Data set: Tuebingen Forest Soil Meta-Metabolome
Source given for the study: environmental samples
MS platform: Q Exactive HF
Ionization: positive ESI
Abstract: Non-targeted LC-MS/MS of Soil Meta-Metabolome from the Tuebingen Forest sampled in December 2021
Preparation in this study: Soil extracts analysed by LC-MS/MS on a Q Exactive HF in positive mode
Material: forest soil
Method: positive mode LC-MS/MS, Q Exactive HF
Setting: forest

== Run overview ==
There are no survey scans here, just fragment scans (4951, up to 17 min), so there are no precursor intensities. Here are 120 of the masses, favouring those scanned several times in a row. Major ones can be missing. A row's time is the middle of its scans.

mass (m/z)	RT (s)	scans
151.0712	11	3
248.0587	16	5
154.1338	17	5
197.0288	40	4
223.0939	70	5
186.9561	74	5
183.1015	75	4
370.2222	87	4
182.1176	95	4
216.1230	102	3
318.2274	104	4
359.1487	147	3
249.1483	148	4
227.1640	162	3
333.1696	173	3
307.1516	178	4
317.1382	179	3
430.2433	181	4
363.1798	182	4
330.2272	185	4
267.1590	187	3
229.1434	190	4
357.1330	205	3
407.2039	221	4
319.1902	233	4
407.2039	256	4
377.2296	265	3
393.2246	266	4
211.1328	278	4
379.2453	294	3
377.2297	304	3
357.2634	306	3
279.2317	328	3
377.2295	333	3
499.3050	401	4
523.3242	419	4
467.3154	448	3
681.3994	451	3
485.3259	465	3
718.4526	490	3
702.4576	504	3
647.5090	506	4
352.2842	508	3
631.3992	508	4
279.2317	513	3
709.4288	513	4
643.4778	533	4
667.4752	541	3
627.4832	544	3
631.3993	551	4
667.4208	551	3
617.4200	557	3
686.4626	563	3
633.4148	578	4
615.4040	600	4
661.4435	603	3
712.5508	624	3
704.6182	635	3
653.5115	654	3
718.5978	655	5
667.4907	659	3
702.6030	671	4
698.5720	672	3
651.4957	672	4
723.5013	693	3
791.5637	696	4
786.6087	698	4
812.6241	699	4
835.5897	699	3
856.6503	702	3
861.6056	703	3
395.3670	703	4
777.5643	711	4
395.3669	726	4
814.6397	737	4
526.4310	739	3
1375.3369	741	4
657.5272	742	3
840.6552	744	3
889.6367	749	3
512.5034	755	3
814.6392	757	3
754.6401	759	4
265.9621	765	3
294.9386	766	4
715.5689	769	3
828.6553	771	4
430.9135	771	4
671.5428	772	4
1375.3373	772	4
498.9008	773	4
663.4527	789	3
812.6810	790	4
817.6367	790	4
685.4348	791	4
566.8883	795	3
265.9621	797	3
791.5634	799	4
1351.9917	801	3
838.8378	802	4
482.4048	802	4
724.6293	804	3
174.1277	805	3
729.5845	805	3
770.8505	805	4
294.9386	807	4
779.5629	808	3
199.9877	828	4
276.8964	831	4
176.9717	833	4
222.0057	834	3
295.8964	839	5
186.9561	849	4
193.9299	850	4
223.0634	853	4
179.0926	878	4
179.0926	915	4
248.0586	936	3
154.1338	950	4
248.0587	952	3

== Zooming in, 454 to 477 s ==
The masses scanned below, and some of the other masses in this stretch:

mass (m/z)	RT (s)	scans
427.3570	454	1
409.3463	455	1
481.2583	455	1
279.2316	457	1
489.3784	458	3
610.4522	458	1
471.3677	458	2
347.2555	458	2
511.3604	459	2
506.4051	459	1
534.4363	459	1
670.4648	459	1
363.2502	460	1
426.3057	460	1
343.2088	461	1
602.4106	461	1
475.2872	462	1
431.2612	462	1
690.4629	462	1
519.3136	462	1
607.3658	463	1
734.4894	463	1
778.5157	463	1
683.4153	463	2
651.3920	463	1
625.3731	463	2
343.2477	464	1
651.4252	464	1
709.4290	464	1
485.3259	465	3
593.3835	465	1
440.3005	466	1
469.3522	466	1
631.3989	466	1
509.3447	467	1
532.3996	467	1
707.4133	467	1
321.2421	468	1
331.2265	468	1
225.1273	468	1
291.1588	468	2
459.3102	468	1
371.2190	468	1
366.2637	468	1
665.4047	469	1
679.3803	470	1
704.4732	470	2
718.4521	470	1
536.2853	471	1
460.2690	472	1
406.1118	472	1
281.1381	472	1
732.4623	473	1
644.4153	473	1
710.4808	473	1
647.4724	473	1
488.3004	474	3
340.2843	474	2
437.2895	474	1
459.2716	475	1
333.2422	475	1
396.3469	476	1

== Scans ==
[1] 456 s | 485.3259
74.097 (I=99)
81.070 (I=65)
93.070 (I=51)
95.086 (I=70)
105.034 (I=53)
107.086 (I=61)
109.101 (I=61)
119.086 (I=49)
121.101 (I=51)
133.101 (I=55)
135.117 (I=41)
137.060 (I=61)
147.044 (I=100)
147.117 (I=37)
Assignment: The ion is C30H45O5+. (p = 0.99).
Peaks: 147.044: C9H7O2+; 137.060: C8H9O2+; 119.086: C9H11+; 109.101: C8H13+; 107.086: C8H11+; 105.034: C7H5O+; 95.086: C7H11+; 93.070: C7H9+; 81.070: C6H9+

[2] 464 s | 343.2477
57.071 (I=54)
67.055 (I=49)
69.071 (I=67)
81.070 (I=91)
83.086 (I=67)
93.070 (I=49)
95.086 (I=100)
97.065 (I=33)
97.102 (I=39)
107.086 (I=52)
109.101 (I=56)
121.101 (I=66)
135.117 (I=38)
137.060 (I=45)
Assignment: Ion C19H35O5+, likely [M+H]+ of C19H34O5; structure open. (p = 0.78).
Peaks: 137.060: C8H9O2+; 109.101: C8H13+; 107.086: C8H11+; 97.102: C7H13+; 97.065: C6H9O+; 95.086: C7H11+; 93.070: C7H9+; 83.086: C6H11+; 81.070: C6H9+; 69.071: C5H9+; 67.055: C5H7+; 57.071: C4H9+

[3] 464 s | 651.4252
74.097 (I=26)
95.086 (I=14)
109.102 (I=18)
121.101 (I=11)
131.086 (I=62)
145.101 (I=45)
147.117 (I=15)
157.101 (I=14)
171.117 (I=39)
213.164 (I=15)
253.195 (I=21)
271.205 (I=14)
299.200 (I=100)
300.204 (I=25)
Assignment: By mass alone: 109.102 C8H13+, 95.086 C7H11+. No confident formula. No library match.

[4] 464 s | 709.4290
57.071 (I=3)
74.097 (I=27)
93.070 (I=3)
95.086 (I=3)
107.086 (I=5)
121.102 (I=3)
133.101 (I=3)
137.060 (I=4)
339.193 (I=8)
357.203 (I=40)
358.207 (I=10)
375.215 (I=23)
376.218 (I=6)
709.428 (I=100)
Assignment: By mass alone: 107.086 C8H11+, 95.086 C7H11+, 93.070 C7H9+. No confident formula. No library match.

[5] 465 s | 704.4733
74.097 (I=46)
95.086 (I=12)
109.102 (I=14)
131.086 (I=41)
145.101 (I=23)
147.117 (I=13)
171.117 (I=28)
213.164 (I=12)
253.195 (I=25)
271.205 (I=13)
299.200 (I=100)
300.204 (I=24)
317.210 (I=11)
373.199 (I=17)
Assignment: By mass alone: 109.102 C8H13+, 95.086 C7H11+, 74.097 C4H12N+. No confident formula. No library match.

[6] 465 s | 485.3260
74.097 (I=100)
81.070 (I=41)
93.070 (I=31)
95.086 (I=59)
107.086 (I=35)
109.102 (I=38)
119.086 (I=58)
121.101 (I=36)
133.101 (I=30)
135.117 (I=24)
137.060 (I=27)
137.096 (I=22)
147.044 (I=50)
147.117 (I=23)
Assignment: The ion is C30H45O5+. (p = 0.99).
Peaks: 147.044: C9H7O2+; 137.096: C9H13O+; 137.060: C8H9O2+; 119.086: C9H11+; 109.102: C8H13+; 107.086: C8H11+; 95.086: C7H11+; 93.070: C7H9+; 81.070: C6H9+

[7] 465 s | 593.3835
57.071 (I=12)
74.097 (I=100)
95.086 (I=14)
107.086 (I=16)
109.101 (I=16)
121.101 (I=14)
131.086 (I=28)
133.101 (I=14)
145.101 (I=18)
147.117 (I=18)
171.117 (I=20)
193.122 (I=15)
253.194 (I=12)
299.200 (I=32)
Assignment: By mass alone: 109.101 C8H13+, 107.086 C8H11+, 95.086 C7H11+, 74.097 C4H12N+. No confident formula. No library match.

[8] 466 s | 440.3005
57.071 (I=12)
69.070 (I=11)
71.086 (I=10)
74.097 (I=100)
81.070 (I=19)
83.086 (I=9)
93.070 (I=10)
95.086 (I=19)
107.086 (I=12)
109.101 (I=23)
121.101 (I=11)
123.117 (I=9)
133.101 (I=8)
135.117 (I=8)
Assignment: The ion is C24H42NO6+. (p = 0.99).
Peaks: 109.101: C8H13+; 107.086: C8H11+; 95.086: C7H11+; 93.070: C7H9+; 83.086: C6H11+; 81.070: C6H9+; 71.086: C5H11+; 69.070: C5H9+; 57.071: C4H9+

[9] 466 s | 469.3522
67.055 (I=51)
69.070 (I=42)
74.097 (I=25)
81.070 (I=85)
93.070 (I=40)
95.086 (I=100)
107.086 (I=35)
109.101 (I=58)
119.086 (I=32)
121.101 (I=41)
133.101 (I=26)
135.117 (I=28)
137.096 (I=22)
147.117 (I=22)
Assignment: Best ion formula, uncertain: C27H49O6+.
Peaks: 137.096: C9H13O+; 119.086: C9H11+; 109.101: C8H13+; 107.086: C8H11+; 95.086: C7H11+; 93.070: C7H9+; 81.070: C6H9+; 69.070: C5H9+; 67.055: C5H7+

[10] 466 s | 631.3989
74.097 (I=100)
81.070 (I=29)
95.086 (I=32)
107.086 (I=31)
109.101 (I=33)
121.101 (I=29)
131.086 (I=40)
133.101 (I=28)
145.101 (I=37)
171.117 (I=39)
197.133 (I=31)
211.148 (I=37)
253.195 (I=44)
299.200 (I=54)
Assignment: By mass alone: 109.101 C8H13+, 107.086 C8H11+, 95.086 C7H11+, 81.070 C6H9+, 74.097 C4H12N+. No confident formula. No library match.

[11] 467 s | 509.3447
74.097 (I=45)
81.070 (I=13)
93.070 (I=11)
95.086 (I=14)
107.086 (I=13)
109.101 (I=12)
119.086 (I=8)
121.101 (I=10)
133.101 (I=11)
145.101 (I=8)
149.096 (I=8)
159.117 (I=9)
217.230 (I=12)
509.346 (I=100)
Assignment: By mass alone: 119.086 C9H11+, 109.101 C8H13+, 107.086 C8H11+, 95.086 C7H11+, 93.070 C7H9+, 81.070 C6H9+, 74.097 C4H12N+. No confident formula. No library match.

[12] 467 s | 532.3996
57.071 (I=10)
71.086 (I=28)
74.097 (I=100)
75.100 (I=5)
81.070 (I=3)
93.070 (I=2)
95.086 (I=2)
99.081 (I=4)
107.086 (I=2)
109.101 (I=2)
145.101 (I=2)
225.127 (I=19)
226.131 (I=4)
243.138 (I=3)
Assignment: Best ion formula, uncertain: C32H54NO5+. (p = 0.59).
Peaks: 225.127: C16H17O+; 99.081: C6H11O+; 74.097: C4H12N+; 71.086: C5H11+; 57.071: C4H9+

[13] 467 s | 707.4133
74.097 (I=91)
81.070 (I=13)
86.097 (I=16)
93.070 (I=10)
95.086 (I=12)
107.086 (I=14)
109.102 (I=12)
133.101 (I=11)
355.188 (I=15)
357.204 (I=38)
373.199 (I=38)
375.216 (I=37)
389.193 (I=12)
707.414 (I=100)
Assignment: By mass alone: 109.102 C8H13+, 107.086 C8H11+, 95.086 C7H11+, 93.070 C7H9+, 86.097 C5H12N+, 81.070 C6H9+. No confident formula. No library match.

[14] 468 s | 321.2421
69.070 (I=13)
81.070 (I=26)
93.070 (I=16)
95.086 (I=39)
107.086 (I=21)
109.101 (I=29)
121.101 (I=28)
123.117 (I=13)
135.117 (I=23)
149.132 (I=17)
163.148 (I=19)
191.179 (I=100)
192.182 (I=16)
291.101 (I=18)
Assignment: Ion C20H33O3+, likely [M+H]+ of C20H32O3; structure open. (p = 0.78).
Peaks: 191.179: C14H23+ loss of C6H10O3; 163.148: C12H19+ loss of C8H14O3; 149.132: C11H17+ loss of C9H16O3; 109.101: C8H13+; 107.086: C8H11+; 95.086: C7H11+; 93.070: C7H9+; 81.070: C6H9+; 69.070: C5H9+

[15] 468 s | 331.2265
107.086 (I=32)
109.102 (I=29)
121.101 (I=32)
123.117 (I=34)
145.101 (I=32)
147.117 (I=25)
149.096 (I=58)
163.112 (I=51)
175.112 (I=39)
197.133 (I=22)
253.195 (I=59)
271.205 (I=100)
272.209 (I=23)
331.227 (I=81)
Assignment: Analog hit: 7-hydroxy-1,4a-dimethyl-9-oxo-7-propan-2-yl-2,3,4,4b,5,6,10,10a-octahydrophenanthrene-1-carboxylic acid | CC(C)C1(O)C=C2C(=O)CC3C(C)(C(=O)O)CCCC3(C)C2CC1 | [M+H-H2O]+ | delta +14.0157 | +CH2. That gives C21H31O3+. The link is tentative.
Peaks: 331.227: C21H31O3+ (precursor); 271.205: C19H27O+ loss of C2H4O2; 253.195: C19H25+ loss of C2H6O3; 197.133: C15H17+ loss of C6H14O3; 175.112: C12H15O+ loss of C9H16O2; 163.112: C11H15O+ loss of C10H16O2; 109.102: C8H13+; 107.086: C8H11+

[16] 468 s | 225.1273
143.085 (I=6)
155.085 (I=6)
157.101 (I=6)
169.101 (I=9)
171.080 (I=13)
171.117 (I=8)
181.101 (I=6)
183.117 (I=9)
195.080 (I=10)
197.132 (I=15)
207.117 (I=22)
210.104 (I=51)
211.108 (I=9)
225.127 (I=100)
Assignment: The ion is C16H17O+. (p = 0.99).
Peaks: 225.127: C16H17O+ (precursor); 210.104: C15H14O+•; 207.117: C16H15+ loss of H2O; 197.132: C15H17+ loss of CO; 195.080: C14H11O+ loss of C2H6; 183.117: C14H15+ loss of C2H2O; 181.101: C14H13+ loss of C2H4O; 171.080: C12H11O+ loss of C4H6; 169.101: C13H13+ loss of C3H4O; 155.085: C12H11+ loss of C4H6O; 143.085: C11H11+ loss of C5H6O

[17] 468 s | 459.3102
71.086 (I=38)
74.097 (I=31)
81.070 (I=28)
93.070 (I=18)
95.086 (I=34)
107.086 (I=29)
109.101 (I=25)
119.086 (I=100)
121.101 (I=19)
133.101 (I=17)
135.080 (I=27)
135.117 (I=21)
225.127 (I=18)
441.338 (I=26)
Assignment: Ion C28H43O5+, likely [M+H]+ of C28H42O5; structure open. (p = 0.90).
Peaks: 225.127: C16H17O+; 135.080: C9H11O+; 119.086: C9H11+; 109.101: C8H13+; 107.086: C8H11+; 95.086: C7H11+; 93.070: C7H9+; 81.070: C6H9+; 71.086: C5H11+

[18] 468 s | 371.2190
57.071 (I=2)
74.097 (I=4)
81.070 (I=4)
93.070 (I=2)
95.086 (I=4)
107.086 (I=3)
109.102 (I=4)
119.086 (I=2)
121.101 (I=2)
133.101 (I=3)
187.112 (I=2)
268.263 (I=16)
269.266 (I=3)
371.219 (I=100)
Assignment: Ion C21H32NaO4+, likely [M+Na]+ of C21H32O4; structure open. Another ion of the same compound would help confirm this. (p = 0.92).
Peaks: 371.219: C21H32NaO4+ (precursor); 187.112: C13H15O+ loss of C8H17NaO3; 119.086: C9H11+; 109.102: C8H13+; 107.086: C8H11+; 95.086: C7H11+; 93.070: C7H9+; 81.070: C6H9+; 57.071: C4H9+

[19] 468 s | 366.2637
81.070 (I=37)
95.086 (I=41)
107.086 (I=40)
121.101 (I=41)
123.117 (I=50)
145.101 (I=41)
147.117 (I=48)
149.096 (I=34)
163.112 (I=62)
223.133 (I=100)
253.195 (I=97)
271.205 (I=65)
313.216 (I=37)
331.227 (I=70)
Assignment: Elutes with scan 18, and together they fit one molecule, C21H32O4, as [M+Na]+ there and [M+NH4]+ here. That would make the ion C21H36NO4+.
Peaks: 331.227: C21H31O3+ loss of H2O + NH3; 313.216: C21H29O2+ loss of 2 H2O + NH3; 271.205: C19H27O+; 253.195: C19H25+; 223.133: C13H19O3+ loss of C8H17NO; 163.112: C11H15O+; 107.086: C8H11+; 95.086: C7H11+; 81.070: C6H9+

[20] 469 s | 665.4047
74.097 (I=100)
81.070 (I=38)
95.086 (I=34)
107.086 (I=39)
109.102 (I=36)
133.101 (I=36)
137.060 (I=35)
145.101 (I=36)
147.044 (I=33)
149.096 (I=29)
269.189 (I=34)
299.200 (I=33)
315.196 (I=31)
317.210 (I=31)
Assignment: By mass alone: 109.102 C8H13+, 107.086 C8H11+, 95.086 C7H11+, 81.070 C6H9+. No confident formula. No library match.

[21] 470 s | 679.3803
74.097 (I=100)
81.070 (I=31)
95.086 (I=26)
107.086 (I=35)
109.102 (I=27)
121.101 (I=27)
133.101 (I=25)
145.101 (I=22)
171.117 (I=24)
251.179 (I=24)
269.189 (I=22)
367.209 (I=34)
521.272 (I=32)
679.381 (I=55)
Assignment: By mass alone: 109.102 C8H13+, 107.086 C8H11+, 95.086 C7H11+, 81.070 C6H9+, 74.097 C4H12N+. No confident formula. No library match.

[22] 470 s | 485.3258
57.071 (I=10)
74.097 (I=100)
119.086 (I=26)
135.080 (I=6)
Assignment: The ion is C30H45O5+. A better scan would help confirm this. Much of the strong signal is not assigned to this ion.

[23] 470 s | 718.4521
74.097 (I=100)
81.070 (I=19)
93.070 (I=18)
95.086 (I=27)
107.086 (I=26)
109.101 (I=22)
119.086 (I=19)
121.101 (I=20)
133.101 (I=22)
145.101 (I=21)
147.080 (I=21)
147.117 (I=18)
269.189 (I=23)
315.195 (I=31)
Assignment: By mass alone: 147.080 C10H11O+, 119.086 C9H11+, 109.101 C8H13+, 107.086 C8H11+, 95.086 C7H11+, 93.070 C7H9+, 74.097 C4H12N+. No confident formula. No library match.

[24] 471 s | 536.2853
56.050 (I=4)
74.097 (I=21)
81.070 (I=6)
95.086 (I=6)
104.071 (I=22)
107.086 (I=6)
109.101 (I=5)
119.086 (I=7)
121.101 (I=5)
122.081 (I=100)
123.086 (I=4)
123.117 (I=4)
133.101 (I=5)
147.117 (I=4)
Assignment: By mass alone: 122.081 C4H12NO3+, 119.086 C9H11+, 109.101 C8H13+, 107.086 C8H11+, 104.071 C4H10NO2+, 95.086 C7H11+. Candidate ion formulas, none certain: C28H42NO9+, score 0.36. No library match.

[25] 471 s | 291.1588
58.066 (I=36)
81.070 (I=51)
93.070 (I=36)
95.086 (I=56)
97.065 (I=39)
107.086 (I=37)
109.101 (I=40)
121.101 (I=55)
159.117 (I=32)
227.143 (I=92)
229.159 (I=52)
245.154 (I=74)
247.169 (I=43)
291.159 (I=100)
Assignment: Ion C17H23O4+, likely [M+H]+ of C17H22O4; structure open. (p = 0.87).
Peaks: 291.159: C17H23O4+ (precursor); 247.169: C16H23O2+ loss of CO2; 245.154: C16H21O2+ loss of CH2O2; 229.159: C16H21O+ loss of CH2O3; 227.143: C16H19O+ loss of CH2O2 + H2O; 109.101: C8H13+ loss of C9H10O4; 107.086: C8H11+ loss of C9H12O4; 97.065: C6H9O+ loss of C11H14O3; 95.086: C7H11+ loss of C10H12O4; 93.070: C7H9+ loss of C10H14O4; 81.070: C6H9+

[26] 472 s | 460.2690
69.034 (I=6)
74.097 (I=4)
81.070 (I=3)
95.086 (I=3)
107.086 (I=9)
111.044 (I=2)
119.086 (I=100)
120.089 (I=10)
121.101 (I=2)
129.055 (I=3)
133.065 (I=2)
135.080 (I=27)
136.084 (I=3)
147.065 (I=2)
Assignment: Candidate ion formulas, none certain: C26H38NO6+, score 0.70. Under C26H38NO6+: peaks explained: 135.080 C9H11O+, 119.086 C9H11+, 107.086 C8H11+, 74.097 C4H12N+, 69.034 C4H5O+. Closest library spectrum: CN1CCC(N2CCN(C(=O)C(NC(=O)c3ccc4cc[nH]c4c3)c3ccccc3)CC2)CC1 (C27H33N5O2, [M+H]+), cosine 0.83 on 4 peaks; too weak to name it.

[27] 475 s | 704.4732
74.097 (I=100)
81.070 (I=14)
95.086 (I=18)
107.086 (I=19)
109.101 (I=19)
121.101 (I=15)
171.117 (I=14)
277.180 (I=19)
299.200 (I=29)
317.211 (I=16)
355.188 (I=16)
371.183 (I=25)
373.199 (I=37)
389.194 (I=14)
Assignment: By mass alone: 109.101 C8H13+, 107.086 C8H11+, 95.086 C7H11+, 81.070 C6H9+. No confident formula. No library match.

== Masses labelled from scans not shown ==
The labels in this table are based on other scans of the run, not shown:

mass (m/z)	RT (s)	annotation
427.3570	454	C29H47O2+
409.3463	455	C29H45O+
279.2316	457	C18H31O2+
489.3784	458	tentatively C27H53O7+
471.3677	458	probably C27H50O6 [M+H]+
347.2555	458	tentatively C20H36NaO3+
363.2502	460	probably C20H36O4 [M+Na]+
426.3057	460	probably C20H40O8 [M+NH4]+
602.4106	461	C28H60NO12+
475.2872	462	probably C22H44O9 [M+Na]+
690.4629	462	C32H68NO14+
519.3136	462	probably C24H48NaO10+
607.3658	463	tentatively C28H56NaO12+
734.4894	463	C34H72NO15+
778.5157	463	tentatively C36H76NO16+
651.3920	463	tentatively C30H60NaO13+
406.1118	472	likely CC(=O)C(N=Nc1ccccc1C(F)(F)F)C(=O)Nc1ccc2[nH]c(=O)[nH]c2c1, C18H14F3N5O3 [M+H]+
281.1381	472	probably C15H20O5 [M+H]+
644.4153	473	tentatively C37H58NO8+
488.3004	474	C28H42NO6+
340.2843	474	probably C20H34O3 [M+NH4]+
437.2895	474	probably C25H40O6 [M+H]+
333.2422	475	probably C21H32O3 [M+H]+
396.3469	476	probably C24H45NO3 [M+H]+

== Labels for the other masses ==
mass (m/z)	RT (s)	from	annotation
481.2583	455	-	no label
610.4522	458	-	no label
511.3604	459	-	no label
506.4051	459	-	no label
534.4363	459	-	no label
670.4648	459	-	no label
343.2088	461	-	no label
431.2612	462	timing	probably [M+Na]+ of the molecule that gives 426.3057 (C20H40O8)
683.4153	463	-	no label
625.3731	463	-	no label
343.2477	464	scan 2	probably C19H34O5 [M+H]+
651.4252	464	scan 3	no label
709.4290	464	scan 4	no label
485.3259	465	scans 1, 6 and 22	C30H45O5+
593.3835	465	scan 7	no label
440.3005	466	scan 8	C24H42NO6+
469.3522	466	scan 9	tentatively C27H49O6+
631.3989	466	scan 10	no label
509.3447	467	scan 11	no label
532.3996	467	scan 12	tentatively C32H54NO5+
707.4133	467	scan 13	no label
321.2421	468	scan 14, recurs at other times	probably C20H32O3 [M+H]+ (perhaps background, or a peak's tail)
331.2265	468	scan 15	C21H31O3+
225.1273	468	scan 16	C16H17O+
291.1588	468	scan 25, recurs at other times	probably C17H22O4 [M+H]+ (perhaps background, or a peak's tail)
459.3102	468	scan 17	probably C28H42O5 [M+H]+
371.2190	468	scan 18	probably C21H32O4 [M+Na]+
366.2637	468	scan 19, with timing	probably [M+NH4]+ of the molecule that gives 371.2190 (C21H32O4)
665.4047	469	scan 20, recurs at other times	no label (perhaps background, or a peak's tail)
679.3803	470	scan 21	no label
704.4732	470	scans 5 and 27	no label
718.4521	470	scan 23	no label
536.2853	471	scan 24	no label
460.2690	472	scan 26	no label
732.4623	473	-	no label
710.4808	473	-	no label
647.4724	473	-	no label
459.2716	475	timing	probably [M+Na]+ of the molecule that gives 437.2895 (C25H40O6)

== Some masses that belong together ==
- At 460 s, 2 masses probably come from one molecule, C20H40O8: 426.3057 [M+NH4]+ and 431.2612 [M+Na]+.
- At 468 s, 2 masses probably come from one molecule, C21H32O4: 371.2190 [M+Na]+ and 366.2637 [M+NH4]+.
- At 474 s, 2 masses probably come from one molecule, C25H40O6: 437.2895 [M+H]+ and 459.2716 [M+Na]+.